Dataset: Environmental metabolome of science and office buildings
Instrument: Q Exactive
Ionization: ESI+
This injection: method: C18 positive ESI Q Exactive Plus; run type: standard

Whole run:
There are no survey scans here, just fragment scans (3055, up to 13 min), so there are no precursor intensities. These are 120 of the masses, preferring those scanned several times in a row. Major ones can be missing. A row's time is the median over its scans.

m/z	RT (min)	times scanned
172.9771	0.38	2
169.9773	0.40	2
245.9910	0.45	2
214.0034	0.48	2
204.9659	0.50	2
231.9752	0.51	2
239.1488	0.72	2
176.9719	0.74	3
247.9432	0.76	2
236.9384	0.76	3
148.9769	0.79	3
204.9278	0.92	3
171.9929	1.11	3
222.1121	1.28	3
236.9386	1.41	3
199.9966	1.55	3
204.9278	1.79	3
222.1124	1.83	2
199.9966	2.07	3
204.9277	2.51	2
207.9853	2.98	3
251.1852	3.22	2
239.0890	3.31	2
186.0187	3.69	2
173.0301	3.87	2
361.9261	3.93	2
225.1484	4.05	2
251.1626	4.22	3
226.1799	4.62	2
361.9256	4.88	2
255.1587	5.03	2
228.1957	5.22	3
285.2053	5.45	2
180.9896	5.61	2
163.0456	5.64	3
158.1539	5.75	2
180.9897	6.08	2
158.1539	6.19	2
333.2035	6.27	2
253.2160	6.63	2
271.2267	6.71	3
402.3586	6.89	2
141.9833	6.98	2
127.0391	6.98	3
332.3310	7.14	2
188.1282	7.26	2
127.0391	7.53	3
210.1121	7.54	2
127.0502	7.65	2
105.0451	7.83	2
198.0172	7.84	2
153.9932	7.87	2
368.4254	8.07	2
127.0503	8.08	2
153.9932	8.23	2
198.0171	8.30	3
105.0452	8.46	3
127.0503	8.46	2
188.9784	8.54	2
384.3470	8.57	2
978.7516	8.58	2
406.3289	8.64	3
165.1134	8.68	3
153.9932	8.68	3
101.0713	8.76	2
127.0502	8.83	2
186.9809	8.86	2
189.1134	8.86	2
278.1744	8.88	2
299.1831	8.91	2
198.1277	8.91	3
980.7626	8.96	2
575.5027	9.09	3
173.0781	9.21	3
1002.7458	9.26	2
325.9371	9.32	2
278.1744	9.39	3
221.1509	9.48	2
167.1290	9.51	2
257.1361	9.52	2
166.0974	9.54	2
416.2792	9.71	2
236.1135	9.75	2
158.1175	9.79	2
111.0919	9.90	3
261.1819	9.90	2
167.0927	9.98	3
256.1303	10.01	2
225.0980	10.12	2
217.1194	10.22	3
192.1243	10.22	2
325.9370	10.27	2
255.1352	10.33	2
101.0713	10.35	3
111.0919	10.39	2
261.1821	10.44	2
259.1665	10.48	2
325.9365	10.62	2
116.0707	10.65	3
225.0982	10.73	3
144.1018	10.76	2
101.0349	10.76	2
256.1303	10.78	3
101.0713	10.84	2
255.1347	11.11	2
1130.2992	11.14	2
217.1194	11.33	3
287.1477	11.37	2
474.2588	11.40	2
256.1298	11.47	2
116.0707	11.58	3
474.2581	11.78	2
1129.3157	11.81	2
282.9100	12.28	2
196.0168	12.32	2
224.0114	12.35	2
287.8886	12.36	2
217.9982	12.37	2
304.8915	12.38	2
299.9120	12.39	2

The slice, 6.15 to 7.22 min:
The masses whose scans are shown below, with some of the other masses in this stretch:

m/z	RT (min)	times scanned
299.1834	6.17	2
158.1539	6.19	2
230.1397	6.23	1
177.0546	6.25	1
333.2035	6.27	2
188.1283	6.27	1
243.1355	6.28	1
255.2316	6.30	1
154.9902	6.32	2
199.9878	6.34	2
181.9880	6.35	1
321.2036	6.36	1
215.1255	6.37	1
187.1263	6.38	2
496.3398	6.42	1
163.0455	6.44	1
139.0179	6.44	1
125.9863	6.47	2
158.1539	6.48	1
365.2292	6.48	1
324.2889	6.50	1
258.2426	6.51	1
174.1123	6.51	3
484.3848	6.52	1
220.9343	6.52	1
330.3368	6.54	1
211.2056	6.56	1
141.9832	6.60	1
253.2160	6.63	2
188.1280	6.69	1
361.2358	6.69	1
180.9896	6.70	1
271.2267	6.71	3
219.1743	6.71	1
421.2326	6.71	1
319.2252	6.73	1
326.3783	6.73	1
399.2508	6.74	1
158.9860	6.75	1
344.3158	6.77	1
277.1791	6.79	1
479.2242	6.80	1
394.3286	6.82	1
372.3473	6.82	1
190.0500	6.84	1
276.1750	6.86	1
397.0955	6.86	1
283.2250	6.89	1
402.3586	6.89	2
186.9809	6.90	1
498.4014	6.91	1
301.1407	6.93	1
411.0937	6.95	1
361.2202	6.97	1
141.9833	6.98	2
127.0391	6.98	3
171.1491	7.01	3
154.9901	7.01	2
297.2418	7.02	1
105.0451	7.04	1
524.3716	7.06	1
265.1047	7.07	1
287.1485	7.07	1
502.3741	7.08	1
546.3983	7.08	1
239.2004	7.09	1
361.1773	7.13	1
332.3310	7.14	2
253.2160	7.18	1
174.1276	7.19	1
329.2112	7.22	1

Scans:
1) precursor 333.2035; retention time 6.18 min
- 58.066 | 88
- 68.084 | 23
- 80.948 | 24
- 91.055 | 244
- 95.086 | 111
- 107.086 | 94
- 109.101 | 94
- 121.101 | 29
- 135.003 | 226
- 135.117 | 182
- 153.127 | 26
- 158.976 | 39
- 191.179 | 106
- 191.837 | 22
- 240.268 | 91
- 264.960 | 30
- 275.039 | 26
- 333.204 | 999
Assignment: Ion C18H30NaO4+, likely [M+Na]+ of C18H30O4; structure open. Another ion of the same compound would help confirm this.
Fragment ions:
m/z 333.204 precursor
m/z 191.179 C14H23+
m/z 153.127 C10H17O+
m/z 135.117 C10H15+
m/z 121.101 C9H13+
m/z 109.101 C8H13+
m/z 107.086 C8H11+
m/z 95.086 C7H11+
m/z 91.055 C7H7+

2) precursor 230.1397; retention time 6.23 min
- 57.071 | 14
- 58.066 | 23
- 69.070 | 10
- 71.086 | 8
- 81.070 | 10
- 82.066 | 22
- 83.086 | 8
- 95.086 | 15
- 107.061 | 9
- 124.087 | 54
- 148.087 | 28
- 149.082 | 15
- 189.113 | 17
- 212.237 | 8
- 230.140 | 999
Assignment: Best ion formula, uncertain: C12H16N5+.
Fragment ions:
m/z 230.140 precursor
m/z 189.113 C10H13N4+
m/z 149.082 C7H9N4+
m/z 148.087 C8H10N3+
m/z 124.087 C6H10N3+
m/z 107.061 C6H7N2+
m/z 95.086 C7H11+
m/z 83.086 C6H11+
m/z 82.066 C5H8N+
m/z 81.070 C6H9+
m/z 71.086 C5H11+
m/z 69.070 C5H9+
m/z 58.066 C3H8N+
m/z 57.071 C4H9+

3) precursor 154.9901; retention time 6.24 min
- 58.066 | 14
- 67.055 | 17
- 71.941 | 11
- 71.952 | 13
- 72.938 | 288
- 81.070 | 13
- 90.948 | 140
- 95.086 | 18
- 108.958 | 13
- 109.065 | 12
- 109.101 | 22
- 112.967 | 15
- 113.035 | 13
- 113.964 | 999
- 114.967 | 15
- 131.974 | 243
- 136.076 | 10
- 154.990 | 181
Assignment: Reads as inorganic or metal-containing ion.

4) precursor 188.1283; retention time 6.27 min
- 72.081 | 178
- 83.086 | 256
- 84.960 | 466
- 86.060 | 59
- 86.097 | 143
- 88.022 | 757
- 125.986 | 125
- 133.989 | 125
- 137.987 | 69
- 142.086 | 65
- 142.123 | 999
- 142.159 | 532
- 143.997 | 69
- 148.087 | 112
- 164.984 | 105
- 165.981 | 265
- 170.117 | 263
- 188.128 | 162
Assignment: Ion C9H18NO3+, likely [M+H]+ of C9H17NO3; structure open.

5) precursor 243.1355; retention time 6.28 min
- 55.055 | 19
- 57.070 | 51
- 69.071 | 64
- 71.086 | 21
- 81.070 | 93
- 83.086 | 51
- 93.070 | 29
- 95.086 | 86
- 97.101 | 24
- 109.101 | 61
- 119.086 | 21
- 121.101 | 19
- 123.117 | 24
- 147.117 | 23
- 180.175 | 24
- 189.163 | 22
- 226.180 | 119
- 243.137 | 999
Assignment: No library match. No confident formula. Low-mass fragments fit 147.117 C11H15+, 123.117 C9H15+, 121.101 C9H13+, 119.086 C9H11+, 109.101 C8H13+, 97.101 C7H13+, 95.086 C7H11+, 93.070 C7H9+, 83.086 C6H11+, 81.070 C6H9+, 71.086 C5H11+, 69.071 C5H9+, 57.070 C4H9+.

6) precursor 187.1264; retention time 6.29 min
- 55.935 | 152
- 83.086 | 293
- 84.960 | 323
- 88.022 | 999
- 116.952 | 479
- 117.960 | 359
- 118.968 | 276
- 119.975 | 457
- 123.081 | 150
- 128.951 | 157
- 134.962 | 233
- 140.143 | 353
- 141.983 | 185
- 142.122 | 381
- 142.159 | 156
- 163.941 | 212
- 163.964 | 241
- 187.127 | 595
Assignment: Reads as inorganic or metal-containing ion. A better scan would help confirm this.

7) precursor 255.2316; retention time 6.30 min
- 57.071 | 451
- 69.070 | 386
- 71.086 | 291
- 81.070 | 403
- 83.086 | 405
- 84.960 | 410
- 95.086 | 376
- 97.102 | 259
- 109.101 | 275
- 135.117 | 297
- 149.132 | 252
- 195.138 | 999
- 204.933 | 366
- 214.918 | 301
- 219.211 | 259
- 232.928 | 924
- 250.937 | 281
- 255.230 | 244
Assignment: Composition C16H31O2+; not identified further.
Fragment ions:
m/z 255.230 precursor
m/z 219.211 C16H27+
m/z 135.117 C10H15+
m/z 109.101 C8H13+
m/z 97.102 C7H13+
m/z 95.086 C7H11+
m/z 83.086 C6H11+
m/z 81.070 C6H9+
m/z 71.086 C5H11+
m/z 69.070 C5H9+
m/z 57.071 C4H9+

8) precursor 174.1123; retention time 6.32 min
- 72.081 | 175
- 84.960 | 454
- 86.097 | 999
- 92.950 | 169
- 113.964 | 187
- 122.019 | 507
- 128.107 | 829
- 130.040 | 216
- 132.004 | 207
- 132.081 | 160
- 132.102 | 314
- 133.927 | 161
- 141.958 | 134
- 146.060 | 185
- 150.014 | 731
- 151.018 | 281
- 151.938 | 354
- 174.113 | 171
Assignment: Ion C8H16NO3+, likely [M+H]+ of C8H15NO3; structure open.

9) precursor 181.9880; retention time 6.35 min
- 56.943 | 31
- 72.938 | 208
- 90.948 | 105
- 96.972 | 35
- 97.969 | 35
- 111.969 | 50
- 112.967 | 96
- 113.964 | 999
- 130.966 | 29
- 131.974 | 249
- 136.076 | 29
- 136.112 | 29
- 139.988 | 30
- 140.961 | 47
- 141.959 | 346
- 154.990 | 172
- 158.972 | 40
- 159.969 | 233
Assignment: Reads as inorganic or metal-containing ion.

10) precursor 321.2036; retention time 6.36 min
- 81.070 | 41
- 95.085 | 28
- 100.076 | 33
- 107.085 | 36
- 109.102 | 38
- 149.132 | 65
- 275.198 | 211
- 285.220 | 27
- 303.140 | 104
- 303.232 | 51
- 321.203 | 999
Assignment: Best ion formula, uncertain: C17H30NaO4+. Another ion of the same compound would help confirm this.
Fragment ions:
m/z 321.203 precursor
m/z 275.198 C16H28NaO2+
m/z 149.132 C11H17+
m/z 109.102 C8H13+
m/z 107.085 C8H11+
m/z 95.085 C7H11+
m/z 81.070 C6H9+

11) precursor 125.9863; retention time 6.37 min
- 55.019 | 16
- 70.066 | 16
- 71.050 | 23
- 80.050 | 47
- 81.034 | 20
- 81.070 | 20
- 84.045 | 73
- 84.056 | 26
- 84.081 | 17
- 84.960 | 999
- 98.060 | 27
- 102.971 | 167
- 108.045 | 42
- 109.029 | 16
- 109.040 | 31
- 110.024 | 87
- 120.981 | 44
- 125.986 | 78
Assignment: Reads as calcium adduct ion (CaC3H4NO2+).

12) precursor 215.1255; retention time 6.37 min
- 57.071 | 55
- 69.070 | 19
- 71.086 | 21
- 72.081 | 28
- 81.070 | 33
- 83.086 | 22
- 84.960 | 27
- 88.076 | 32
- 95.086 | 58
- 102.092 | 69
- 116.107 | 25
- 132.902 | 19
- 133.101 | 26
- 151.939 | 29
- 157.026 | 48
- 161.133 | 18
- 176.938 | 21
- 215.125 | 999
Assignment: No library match. No confident formula. Low-mass fragments fit 72.081 C4H10N+, 71.086 C5H11+, 57.071 C4H9+.

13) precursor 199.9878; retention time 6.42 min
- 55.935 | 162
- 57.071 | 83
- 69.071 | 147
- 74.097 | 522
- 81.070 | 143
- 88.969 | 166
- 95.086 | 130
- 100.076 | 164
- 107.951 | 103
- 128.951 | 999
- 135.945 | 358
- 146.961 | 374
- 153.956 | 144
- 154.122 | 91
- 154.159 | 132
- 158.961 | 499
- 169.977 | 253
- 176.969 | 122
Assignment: Reads as iron adduct ion (FeC5H8N2O3+).

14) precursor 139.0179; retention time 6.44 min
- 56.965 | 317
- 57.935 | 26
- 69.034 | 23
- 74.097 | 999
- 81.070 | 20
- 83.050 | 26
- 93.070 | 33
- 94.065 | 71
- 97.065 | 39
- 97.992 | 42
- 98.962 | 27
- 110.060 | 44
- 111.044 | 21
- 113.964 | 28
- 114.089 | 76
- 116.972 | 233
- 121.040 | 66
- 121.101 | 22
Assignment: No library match. No confident formula.

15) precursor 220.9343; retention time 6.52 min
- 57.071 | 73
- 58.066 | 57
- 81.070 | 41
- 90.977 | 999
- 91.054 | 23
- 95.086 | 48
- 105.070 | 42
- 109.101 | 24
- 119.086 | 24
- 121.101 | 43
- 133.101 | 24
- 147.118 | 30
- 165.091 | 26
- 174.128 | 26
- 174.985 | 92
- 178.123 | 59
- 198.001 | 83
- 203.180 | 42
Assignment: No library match. No confident formula.

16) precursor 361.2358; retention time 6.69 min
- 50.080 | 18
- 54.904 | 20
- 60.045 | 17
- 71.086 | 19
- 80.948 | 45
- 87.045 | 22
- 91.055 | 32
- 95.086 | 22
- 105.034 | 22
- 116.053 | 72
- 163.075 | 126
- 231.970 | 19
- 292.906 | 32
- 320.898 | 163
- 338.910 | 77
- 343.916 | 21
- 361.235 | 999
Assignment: Best ion formula, uncertain: C20H34NaO4+. A better scan would help confirm this.

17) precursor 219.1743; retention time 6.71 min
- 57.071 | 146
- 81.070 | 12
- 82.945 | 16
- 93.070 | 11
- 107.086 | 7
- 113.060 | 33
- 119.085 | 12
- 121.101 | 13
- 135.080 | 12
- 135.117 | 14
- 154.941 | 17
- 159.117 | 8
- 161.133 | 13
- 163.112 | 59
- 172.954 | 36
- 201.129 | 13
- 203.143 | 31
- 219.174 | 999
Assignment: Ion C15H23O+, likely [M+H]+ of C15H22O; structure open.
Structure candidates, most likely first:
3,5-Di-tert-butylbenzaldehyde, CC(C)(C)c1cc(C=O)cc(C(C)(C)C)c1 as [M+H]+, p=35%
3,5-Di-tert-butyl-4-hydroxybenzyl alcohol, CC(C)(C)c1cc(CO)cc(C(C)(C)C)c1O as [M+H-H2O]+, p=8%
other, p=57%
Fragment ions:
m/z 219.174 precursor
m/z 203.143 C14H19O+
m/z 163.112 C11H15O+
m/z 161.133 C12H17+
m/z 159.117 C12H15+
m/z 135.117 C10H15+
m/z 135.080 C9H11O+
m/z 121.101 C9H13+
m/z 119.085 C9H11+
m/z 107.086 C8H11+
m/z 93.070 C7H9+
m/z 81.070 C6H9+
m/z 57.071 C4H9+

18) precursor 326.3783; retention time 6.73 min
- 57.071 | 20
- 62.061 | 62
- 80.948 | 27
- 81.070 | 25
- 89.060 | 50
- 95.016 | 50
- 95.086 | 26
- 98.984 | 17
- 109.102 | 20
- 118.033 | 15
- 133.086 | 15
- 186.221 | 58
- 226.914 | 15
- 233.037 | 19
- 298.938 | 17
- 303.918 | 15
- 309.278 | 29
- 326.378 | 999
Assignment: Best ion formula, uncertain: C22H48N+. A better scan would help confirm this.

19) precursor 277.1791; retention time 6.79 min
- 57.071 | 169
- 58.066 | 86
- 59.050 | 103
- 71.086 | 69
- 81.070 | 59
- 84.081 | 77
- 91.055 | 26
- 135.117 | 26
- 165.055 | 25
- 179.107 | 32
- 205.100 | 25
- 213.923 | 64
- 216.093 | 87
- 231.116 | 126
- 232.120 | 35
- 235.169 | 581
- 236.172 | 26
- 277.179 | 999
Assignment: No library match. No confident formula. Losses from the precursor: C2H2O to 235.169. Low-mass fragments fit 84.081 C5H10N+, 81.070 C6H9+, 71.086 C5H11+, 59.050 C3H7O+, 58.066 C3H8N+.

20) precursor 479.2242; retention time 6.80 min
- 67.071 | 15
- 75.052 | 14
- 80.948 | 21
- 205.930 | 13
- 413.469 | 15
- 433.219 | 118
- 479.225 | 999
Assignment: Best ion formula, uncertain: C23H36NaO9+. A better scan would help confirm this.

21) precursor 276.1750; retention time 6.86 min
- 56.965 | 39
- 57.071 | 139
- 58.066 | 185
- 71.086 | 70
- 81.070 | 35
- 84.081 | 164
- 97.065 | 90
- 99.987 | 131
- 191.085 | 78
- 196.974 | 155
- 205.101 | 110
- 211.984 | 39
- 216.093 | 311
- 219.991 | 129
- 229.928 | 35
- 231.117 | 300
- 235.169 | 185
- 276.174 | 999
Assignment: Ion C20H22N+, likely [M+H]+ of C20H21N; structure open. A better scan would help confirm this.
Fragment ions:
m/z 276.174 precursor
m/z 231.117 C18H15+
m/z 216.093 C17H12+•
m/z 205.101 C16H13+
m/z 191.085 C15H11+
m/z 84.081 C5H10N+
m/z 81.070 C6H9+
m/z 71.086 C5H11+
m/z 58.066 C3H8N+
m/z 57.071 C4H9+

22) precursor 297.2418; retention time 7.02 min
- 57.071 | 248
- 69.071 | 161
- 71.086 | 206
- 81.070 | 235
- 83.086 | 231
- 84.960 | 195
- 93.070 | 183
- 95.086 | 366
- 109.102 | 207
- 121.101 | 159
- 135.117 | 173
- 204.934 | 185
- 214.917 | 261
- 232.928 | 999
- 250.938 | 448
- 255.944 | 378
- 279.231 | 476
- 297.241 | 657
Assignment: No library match. No confident formula. Losses from the precursor: H2O to 279.231. Low-mass fragments fit 135.117 C10H15+, 121.101 C9H13+, 109.102 C8H13+, 95.086 C7H11+, 93.070 C7H9+, 83.086 C6H11+, 81.070 C6H9+, 71.086 C5H11+, 69.071 C5H9+, 57.071 C4H9+.

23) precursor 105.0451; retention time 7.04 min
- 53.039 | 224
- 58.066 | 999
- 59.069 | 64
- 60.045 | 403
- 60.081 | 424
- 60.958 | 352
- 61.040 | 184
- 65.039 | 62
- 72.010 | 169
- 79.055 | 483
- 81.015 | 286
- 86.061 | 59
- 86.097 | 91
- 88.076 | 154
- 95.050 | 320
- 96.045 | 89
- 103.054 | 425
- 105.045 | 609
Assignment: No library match. No confident formula.

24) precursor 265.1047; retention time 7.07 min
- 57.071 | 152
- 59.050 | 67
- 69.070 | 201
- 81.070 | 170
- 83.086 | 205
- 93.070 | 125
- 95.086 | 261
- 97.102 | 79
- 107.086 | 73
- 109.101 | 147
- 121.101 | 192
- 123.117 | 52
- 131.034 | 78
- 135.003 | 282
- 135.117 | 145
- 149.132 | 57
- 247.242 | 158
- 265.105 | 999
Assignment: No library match. No confident formula. Low-mass fragments fit 135.117 C10H15+, 123.117 C9H15+, 121.101 C9H13+, 109.101 C8H13+, 107.086 C8H11+, 97.102 C7H13+, 95.086 C7H11+, 93.070 C7H9+, 83.086 C6H11+, 81.070 C6H9+, 69.070 C5H9+, 59.050 C3H7O+, 57.071 C4H9+.

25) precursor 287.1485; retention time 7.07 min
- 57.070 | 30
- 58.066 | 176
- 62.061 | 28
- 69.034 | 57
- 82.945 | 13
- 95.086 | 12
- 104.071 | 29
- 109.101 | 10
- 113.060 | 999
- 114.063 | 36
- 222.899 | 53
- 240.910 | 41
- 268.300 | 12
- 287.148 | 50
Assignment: Tentatively C=C(C)C(=O)OCCOCCOCCOC(=O)C(=C)C or a related isomer (C14H22O6, [M+H]+).
Structure candidates for C14H22O6 [M+H]+, most likely first:
C=C(C)C(=O)OCCOCCOCCOC(=O)C(=C)C, p=39%
other, p=61%
Fragment ions:
m/z 287.148 precursor
m/z 113.060 C6H9O2+
m/z 69.034 C4H5O+

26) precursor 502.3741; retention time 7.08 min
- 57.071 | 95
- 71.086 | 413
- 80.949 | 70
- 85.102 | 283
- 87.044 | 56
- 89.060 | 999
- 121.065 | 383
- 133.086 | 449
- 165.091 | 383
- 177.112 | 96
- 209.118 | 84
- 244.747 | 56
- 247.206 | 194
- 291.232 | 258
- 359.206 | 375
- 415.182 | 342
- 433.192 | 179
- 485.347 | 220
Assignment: Tentatively CCCCCCCCCc1ccc(OCCOCCOCCOCCOCCOCCO)cc1 or a related isomer (C27H48O7, [M+NH4]+).
Structure candidates for C27H48O7 [M+NH4]+, most likely first:
CCCCCCCCCc1ccc(OCCOCCOCCOCCOCCOCCO)cc1, p=41%
CCCCCCC(C)(C)c1ccc(OCCOCCOCCOCCOCCOCCO)cc1, p=15%
CCCCCCCCCc1ccccc1OCCOCCOCCOCCOCCOCCO, p=5%
other, p=39%
Fragment ions:
m/z 485.347 C27H49O7+
m/z 359.206 C18H31O7+
m/z 247.206 C17H27O+
m/z 209.118 C12H17O3+
m/z 165.091 C10H13O2+
m/z 121.065 C8H9O+
m/z 87.044 C4H7O2+
m/z 85.102 C6H13+
m/z 71.086 C5H11+
m/z 57.071 C4H9+

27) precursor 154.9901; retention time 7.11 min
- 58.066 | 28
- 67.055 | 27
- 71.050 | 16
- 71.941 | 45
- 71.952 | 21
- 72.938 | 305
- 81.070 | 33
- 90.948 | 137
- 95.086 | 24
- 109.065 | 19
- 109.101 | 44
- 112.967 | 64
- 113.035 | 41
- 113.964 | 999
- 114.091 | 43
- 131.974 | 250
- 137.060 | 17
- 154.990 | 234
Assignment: Reads as inorganic or metal-containing ion.

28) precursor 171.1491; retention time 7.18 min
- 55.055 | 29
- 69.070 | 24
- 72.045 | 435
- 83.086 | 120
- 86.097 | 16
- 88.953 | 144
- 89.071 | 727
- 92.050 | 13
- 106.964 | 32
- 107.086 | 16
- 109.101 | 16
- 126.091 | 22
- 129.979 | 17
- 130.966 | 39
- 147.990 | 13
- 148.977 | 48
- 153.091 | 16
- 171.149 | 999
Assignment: [M+H]+ of C9H18N2O; best candidate, uncertain: 3-Cyclohexyl-1,1-dimethylurea, CN(C)C(=O)NC1CCCCC1.
Structure candidates for C9H18N2O [M+H]+, most likely first:
3-Cyclohexyl-1,1-dimethylurea, CN(C)C(=O)NC1CCCCC1, p=54%
other, p=46%
Fragment ions:
m/z 171.149 precursor
m/z 89.071 C3H9N2O+
m/z 83.086 C6H11+
m/z 72.045 C3H6NO+

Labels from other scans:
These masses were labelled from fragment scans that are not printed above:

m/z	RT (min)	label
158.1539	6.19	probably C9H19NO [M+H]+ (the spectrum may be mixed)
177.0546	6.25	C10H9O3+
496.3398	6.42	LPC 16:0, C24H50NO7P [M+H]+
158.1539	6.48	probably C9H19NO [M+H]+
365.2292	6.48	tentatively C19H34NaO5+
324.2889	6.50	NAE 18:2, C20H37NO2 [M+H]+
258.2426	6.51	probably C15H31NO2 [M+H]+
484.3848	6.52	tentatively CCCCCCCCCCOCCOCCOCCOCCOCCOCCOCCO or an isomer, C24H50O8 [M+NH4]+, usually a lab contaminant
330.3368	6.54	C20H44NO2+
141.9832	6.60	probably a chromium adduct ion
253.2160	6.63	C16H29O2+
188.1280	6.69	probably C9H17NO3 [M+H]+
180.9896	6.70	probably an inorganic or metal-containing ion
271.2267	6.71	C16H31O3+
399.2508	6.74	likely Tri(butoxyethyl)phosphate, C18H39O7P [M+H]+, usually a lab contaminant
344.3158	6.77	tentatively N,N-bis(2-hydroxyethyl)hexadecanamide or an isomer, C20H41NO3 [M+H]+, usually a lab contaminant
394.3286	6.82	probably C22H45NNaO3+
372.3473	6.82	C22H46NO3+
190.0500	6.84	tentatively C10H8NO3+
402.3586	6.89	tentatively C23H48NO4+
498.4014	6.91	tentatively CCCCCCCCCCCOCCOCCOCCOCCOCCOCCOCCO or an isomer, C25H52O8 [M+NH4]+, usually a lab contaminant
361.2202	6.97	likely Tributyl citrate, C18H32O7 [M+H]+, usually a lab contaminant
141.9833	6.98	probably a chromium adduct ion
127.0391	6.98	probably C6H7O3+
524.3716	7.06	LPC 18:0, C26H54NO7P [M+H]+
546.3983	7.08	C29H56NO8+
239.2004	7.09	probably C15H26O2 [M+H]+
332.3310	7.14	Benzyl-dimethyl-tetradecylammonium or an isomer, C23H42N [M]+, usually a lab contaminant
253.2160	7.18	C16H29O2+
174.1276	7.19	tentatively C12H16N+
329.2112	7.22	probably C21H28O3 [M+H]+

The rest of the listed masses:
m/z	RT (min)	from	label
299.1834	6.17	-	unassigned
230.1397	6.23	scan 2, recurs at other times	tentatively C12H16N5+ (perhaps background, or a peak's tail)
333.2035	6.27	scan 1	probably C18H30O4 [M+Na]+
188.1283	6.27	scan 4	probably C9H17NO3 [M+H]+
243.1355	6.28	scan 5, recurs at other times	unassigned (perhaps background, or a peak's tail)
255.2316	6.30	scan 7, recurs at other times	C16H31O2+ (perhaps background, or a peak's tail)
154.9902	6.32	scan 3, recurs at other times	probably an inorganic or metal-containing ion (perhaps background, or a peak's tail)
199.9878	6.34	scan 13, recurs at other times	probably an iron adduct ion (perhaps background, or a peak's tail)
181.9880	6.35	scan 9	probably an inorganic or metal-containing ion
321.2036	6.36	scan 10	tentatively C17H30NaO4+
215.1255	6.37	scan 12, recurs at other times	unassigned (perhaps background, or a peak's tail)
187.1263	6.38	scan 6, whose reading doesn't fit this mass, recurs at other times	unassigned (perhaps background, or a peak's tail)
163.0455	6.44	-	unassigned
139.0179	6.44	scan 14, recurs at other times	unassigned (perhaps background, or a peak's tail)
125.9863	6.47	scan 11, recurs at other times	probably a calcium adduct ion (perhaps background, or a peak's tail)
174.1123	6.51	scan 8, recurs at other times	probably C8H15NO3 [M+H]+ (perhaps background, or a peak's tail)
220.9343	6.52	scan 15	unassigned
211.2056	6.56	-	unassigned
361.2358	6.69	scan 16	tentatively C20H34NaO4+
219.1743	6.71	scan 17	probably C15H22O [M+H]+
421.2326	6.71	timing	probably [M+Na]+ of the molecule that gives 399.2508 (likely Tri(butoxyethyl)phosphate), usually a lab contaminant
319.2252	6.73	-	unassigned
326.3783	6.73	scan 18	tentatively C22H48N+
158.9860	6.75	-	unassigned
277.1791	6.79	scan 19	unassigned
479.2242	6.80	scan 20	tentatively C23H36NaO9+
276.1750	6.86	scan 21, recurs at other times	probably C20H21N [M+H]+ (perhaps background, or a peak's tail)
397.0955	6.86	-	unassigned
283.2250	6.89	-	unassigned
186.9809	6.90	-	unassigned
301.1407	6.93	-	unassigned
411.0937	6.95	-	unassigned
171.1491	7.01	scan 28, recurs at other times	tentatively 3-Cyclohexyl-1,1-dimethylurea, C9H18N2O [M+H]+ (perhaps background, or a peak's tail)
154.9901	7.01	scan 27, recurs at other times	probably an inorganic or metal-containing ion (perhaps background, or a peak's tail)
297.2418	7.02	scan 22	unassigned
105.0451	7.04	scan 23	unassigned
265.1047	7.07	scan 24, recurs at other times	unassigned (perhaps background, or a peak's tail)
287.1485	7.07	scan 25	tentatively C=C(C)C(=O)OCCOCCOCCOC(=O)C(=C)C or an isomer, C14H22O6 [M+H]+, usually a lab contaminant
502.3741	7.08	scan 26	tentatively CCCCCCCCCc1ccc(OCCOCCOCCOCCOCCOCCO)cc1 or an isomer, C27H48O7 [M+NH4]+, usually a lab contaminant
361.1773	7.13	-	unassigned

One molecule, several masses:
- At 6.74 min, 2 masses probably come from one molecule, likely Tri(butoxyethyl)phosphate (C18H39O7P), usually a lab contaminant: 399.2508 [M+H]+ and 421.2326 [M+Na]+.